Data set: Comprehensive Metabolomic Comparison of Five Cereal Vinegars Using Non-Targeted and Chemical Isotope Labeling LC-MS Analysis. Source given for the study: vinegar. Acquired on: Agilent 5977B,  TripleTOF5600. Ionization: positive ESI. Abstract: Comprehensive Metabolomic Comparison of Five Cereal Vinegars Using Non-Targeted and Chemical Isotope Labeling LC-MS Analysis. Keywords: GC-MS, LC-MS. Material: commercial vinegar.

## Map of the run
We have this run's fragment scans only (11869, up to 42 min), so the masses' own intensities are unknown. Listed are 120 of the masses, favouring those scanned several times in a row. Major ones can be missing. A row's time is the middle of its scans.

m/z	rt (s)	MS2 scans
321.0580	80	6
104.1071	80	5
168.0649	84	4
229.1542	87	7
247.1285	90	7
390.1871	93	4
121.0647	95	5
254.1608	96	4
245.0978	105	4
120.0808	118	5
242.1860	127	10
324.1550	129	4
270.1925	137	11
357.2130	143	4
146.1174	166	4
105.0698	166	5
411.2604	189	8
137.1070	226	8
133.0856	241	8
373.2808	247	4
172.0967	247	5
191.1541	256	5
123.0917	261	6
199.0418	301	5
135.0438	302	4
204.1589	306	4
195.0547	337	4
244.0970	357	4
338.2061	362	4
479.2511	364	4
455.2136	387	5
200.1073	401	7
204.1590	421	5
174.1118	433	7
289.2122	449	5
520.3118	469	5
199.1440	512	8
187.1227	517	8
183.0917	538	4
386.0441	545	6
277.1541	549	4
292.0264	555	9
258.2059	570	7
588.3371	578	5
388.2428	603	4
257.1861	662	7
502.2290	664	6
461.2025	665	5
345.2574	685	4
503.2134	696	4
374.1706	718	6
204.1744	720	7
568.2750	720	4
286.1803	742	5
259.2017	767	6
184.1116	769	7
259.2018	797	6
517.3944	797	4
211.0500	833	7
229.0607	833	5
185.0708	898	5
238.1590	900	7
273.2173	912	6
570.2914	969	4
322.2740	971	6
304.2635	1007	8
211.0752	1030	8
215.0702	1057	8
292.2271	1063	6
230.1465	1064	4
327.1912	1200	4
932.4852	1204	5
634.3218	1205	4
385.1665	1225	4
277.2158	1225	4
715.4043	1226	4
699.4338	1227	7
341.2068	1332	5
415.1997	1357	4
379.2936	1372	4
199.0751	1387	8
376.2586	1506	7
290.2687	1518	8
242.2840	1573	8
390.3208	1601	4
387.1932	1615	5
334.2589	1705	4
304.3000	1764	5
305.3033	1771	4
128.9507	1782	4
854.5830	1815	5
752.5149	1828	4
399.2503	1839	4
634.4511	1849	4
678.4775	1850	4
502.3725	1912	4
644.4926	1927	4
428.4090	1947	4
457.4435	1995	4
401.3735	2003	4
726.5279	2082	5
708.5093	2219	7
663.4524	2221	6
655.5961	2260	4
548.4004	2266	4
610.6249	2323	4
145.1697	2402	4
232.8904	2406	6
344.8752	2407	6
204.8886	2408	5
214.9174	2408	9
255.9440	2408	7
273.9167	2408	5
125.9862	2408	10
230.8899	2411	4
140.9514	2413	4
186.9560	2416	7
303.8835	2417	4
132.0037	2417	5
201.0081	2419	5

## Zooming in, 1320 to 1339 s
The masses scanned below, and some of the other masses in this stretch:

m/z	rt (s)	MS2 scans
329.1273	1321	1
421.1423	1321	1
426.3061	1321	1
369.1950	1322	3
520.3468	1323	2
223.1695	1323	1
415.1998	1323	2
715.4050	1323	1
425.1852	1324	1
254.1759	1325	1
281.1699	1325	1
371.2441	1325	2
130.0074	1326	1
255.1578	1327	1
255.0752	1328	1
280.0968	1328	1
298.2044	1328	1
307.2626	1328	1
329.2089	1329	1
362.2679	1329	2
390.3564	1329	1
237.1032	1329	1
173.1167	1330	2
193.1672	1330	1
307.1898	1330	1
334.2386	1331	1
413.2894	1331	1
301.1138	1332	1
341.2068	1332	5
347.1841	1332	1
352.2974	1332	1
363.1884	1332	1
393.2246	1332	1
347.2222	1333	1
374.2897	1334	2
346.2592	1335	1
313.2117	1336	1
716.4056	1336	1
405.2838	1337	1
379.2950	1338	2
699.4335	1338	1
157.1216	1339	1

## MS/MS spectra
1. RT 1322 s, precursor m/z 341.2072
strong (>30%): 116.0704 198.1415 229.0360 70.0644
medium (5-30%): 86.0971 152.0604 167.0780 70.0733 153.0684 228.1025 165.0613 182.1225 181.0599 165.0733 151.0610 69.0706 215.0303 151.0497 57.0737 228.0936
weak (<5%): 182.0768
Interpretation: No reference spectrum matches. No formula scored well. Low-mass fragments fit 116.0704 C5H10NO2+, 86.0971 C5H12N+, 70.0644 C4H8N+, 69.0706 C5H9+. Possible markers: 86.0971 (leucine or isoleucine immonium), 70.0644 (proline immonium).

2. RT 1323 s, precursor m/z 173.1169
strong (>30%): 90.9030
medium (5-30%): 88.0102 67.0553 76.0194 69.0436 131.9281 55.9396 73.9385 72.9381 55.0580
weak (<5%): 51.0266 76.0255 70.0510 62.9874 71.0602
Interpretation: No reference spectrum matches. No formula scored well. Low-mass fragments fit 67.0553 C5H7+.

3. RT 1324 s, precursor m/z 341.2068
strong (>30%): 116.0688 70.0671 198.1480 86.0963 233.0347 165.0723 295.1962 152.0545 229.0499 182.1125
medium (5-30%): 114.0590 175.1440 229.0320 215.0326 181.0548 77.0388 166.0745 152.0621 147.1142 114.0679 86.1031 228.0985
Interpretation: Composition C17H29N2O5+; not identified further. This scan alone may not settle the call.

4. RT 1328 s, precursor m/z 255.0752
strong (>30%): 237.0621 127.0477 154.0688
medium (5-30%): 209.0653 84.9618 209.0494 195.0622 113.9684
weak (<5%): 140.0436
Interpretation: Ion C14H11N2O3+, likely [M+H]+ of C14H10N2O3; structure open. Some main peaks are unassigned, so the spectrum may be mixed.

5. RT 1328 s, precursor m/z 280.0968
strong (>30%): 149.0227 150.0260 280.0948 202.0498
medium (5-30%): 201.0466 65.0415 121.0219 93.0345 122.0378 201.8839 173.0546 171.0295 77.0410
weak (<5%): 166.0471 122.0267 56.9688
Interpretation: Ion formula probably C17H14NO3+.

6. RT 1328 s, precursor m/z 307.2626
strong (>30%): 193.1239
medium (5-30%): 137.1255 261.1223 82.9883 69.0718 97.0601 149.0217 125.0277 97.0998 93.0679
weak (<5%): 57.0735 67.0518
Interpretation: Ion C20H35O2+, likely [M+H]+ of C20H34O2; structure open. Estimated probability 0.72.
Assigned peaks: 193.1239: C12H17O2+

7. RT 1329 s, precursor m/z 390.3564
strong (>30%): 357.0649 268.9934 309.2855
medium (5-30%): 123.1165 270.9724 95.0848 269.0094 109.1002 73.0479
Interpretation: Ion formula probably C22H48NO4+. Some main peaks are unassigned, so the spectrum may be mixed.

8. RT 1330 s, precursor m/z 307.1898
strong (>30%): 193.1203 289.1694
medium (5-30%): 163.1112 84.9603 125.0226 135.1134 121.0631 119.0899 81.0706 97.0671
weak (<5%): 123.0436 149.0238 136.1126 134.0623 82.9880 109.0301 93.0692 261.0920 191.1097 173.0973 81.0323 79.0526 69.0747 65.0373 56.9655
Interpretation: Ion formula probably C18H27O4+. Some main peaks are unassigned, so the spectrum may be mixed.

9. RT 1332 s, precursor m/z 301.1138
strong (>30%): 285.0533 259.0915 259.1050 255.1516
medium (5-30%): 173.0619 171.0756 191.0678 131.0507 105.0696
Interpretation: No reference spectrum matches. No formula scored well. Losses from the precursor: C2H2O to 259.1050. Low-mass fragments fit 105.0696 C8H9+.

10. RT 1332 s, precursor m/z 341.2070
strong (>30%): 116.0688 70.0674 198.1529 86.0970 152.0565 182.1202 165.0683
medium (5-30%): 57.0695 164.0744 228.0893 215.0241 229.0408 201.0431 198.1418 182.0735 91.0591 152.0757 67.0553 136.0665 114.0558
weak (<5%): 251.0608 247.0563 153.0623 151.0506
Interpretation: Composition C17H29N2O5+; not identified further. This scan alone may not settle the call.

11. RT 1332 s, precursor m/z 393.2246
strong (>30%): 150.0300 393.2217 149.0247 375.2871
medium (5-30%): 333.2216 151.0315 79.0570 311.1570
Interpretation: Ion formula probably C20H34NaO6+. This spectrum alone may not be enough to confirm it. Estimated probability 0.63.
Assigned peaks: 149.0247: C8H5O3+ | 393.2217: precursor

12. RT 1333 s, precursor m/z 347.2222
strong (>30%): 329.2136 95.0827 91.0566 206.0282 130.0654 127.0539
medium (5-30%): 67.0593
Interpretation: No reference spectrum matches. No formula scored well. Losses from the precursor: H2O to 329.2136. Low-mass fragments fit 130.0654 C9H8N+, 127.0539 C10H7+. Possible markers: 130.0654 (indole methylene).

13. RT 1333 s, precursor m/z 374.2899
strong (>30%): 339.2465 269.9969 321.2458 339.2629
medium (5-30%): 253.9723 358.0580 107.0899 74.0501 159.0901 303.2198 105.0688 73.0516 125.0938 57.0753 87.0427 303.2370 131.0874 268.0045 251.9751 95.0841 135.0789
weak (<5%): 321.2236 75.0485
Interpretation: Ion formula probably C20H40NO5+. This scan alone may not settle the call. Some main peaks are unassigned, so the spectrum may be mixed.

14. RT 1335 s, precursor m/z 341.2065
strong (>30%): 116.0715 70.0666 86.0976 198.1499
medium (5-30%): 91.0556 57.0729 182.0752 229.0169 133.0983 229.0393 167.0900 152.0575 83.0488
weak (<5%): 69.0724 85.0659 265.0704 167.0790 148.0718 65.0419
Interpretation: Ion C17H29N2O5+, likely [M+H]+ of C17H28N2O5; structure open. Estimated probability 0.97. Class: Carboxylic acids and derivatives.
Assigned peaks: 83.0488: C5H7O+ | 86.0976: C5H12N+ | 116.0715: C5H10NO2+ | 133.0983: C5H13N2O2+ | 198.1499: C11H20NO2+
Ranked candidates for C17H28N2O5 [M+H]+: CCC(C)C(=O)C(=O)NC(C(=O)N1CCCC1C(=O)O)C(C)CC (in silico) 8% | CCC(C)C(NC(=O)C(=O)CC(C)C)C(=O)N1CCCC1C(=O)O (in silico) 3% | something else 89%

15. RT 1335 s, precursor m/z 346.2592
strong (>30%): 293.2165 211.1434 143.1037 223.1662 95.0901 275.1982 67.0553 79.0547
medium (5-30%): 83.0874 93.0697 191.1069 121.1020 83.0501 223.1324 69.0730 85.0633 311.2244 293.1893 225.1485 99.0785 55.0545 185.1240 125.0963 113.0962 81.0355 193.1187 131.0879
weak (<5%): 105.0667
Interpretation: Ion formula probably C18H36NO5+. This spectrum alone may not be enough to confirm it. Some main peaks are unassigned, so the spectrum may be mixed.

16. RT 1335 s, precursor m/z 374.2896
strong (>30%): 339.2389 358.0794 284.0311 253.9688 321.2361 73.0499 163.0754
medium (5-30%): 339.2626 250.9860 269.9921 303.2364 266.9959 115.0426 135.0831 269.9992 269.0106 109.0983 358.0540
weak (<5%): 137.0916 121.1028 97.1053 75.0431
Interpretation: Ion formula probably C20H40NO5+. Some main peaks are unassigned, so the spectrum may be mixed.

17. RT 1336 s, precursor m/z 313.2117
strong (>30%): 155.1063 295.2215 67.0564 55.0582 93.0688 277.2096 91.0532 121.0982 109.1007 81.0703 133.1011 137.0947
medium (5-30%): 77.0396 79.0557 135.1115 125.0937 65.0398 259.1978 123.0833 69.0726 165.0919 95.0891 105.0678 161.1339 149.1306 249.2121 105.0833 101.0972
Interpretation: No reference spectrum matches. No formula scored well. Low-mass fragments fit 161.1339 C12H17+, 133.1011 C10H13+, 101.0972 C6H13O+, 81.0703 C6H9+, 77.0396 C6H5+, 65.0398 C5H5+.

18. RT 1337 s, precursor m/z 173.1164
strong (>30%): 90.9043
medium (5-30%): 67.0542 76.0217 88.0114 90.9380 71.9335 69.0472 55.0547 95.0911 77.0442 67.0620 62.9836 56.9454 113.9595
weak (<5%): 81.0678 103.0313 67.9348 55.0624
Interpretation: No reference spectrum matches. No formula scored well. Low-mass fragments fit 67.0542 C5H7+, 55.0547 C4H7+.

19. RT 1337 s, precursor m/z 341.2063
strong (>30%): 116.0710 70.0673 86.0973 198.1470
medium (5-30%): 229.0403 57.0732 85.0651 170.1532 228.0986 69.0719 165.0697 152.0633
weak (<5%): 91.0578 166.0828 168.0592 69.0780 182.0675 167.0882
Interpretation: Ion C17H29N2O5+, likely [M+H]+ of C17H28N2O5; structure open. Estimated probability 0.97. Class: Carboxylic acids and derivatives.
Assigned peaks: 85.0651: C5H9O+ | 86.0973: C5H12N+ | 116.0710: C5H10NO2+ | 165.0697: C13H9+ | 170.1532: C10H20NO+
Ranked candidates for C17H28N2O5 [M+H]+: CCC(C)C(=O)C(=O)NC(C(=O)N1CCCC1C(=O)O)C(C)CC (in silico) 8% | CCC(C)C(NC(=O)C(=O)CC(C)C)C(=O)N1CCCC1C(=O)O (in silico) 3% | something else 89%

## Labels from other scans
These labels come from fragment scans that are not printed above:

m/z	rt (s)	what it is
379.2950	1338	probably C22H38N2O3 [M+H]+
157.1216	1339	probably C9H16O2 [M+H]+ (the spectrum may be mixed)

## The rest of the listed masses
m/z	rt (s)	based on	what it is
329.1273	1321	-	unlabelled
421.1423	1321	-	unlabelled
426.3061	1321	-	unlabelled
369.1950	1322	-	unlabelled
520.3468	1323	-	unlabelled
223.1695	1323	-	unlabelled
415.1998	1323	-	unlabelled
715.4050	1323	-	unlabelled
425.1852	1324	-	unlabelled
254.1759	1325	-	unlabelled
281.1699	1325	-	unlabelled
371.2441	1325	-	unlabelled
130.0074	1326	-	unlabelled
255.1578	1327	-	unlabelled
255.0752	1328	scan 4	probably C14H10N2O3 [M+H]+ (the spectrum may be mixed)
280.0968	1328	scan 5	tentatively C17H14NO3+
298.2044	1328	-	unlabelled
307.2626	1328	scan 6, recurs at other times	probably C20H34O2 [M+H]+ (perhaps background, or a peak's tail)
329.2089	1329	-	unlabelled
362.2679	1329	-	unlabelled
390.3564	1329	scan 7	tentatively C22H48NO4+ (the spectrum may be mixed)
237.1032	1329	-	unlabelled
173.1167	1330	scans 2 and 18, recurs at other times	unlabelled (perhaps background, or a peak's tail)
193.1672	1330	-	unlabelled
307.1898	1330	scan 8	tentatively C18H27O4+ (the spectrum may be mixed)
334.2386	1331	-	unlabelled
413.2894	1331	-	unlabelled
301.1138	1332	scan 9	unlabelled
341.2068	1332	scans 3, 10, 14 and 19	probably C17H28N2O5 [M+H]+
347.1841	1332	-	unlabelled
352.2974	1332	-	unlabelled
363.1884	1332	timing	probably [M+Na]+ of the molecule that gives 341.2068 (C17H28N2O5)
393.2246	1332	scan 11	tentatively C20H34NaO6+
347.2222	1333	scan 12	unlabelled
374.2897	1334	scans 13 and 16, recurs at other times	tentatively C20H40NO5+ (the spectrum may be mixed) (perhaps background, or a peak's tail)
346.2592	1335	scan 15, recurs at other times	tentatively C18H36NO5+ (the spectrum may be mixed) (perhaps background, or a peak's tail)
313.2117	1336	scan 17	unlabelled
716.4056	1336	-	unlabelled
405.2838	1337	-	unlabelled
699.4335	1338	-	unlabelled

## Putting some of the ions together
- At 1332 s, 2 masses probably come from one molecule, C17H28N2O5: 341.2068 [M+H]+ and 363.1884 [M+Na]+.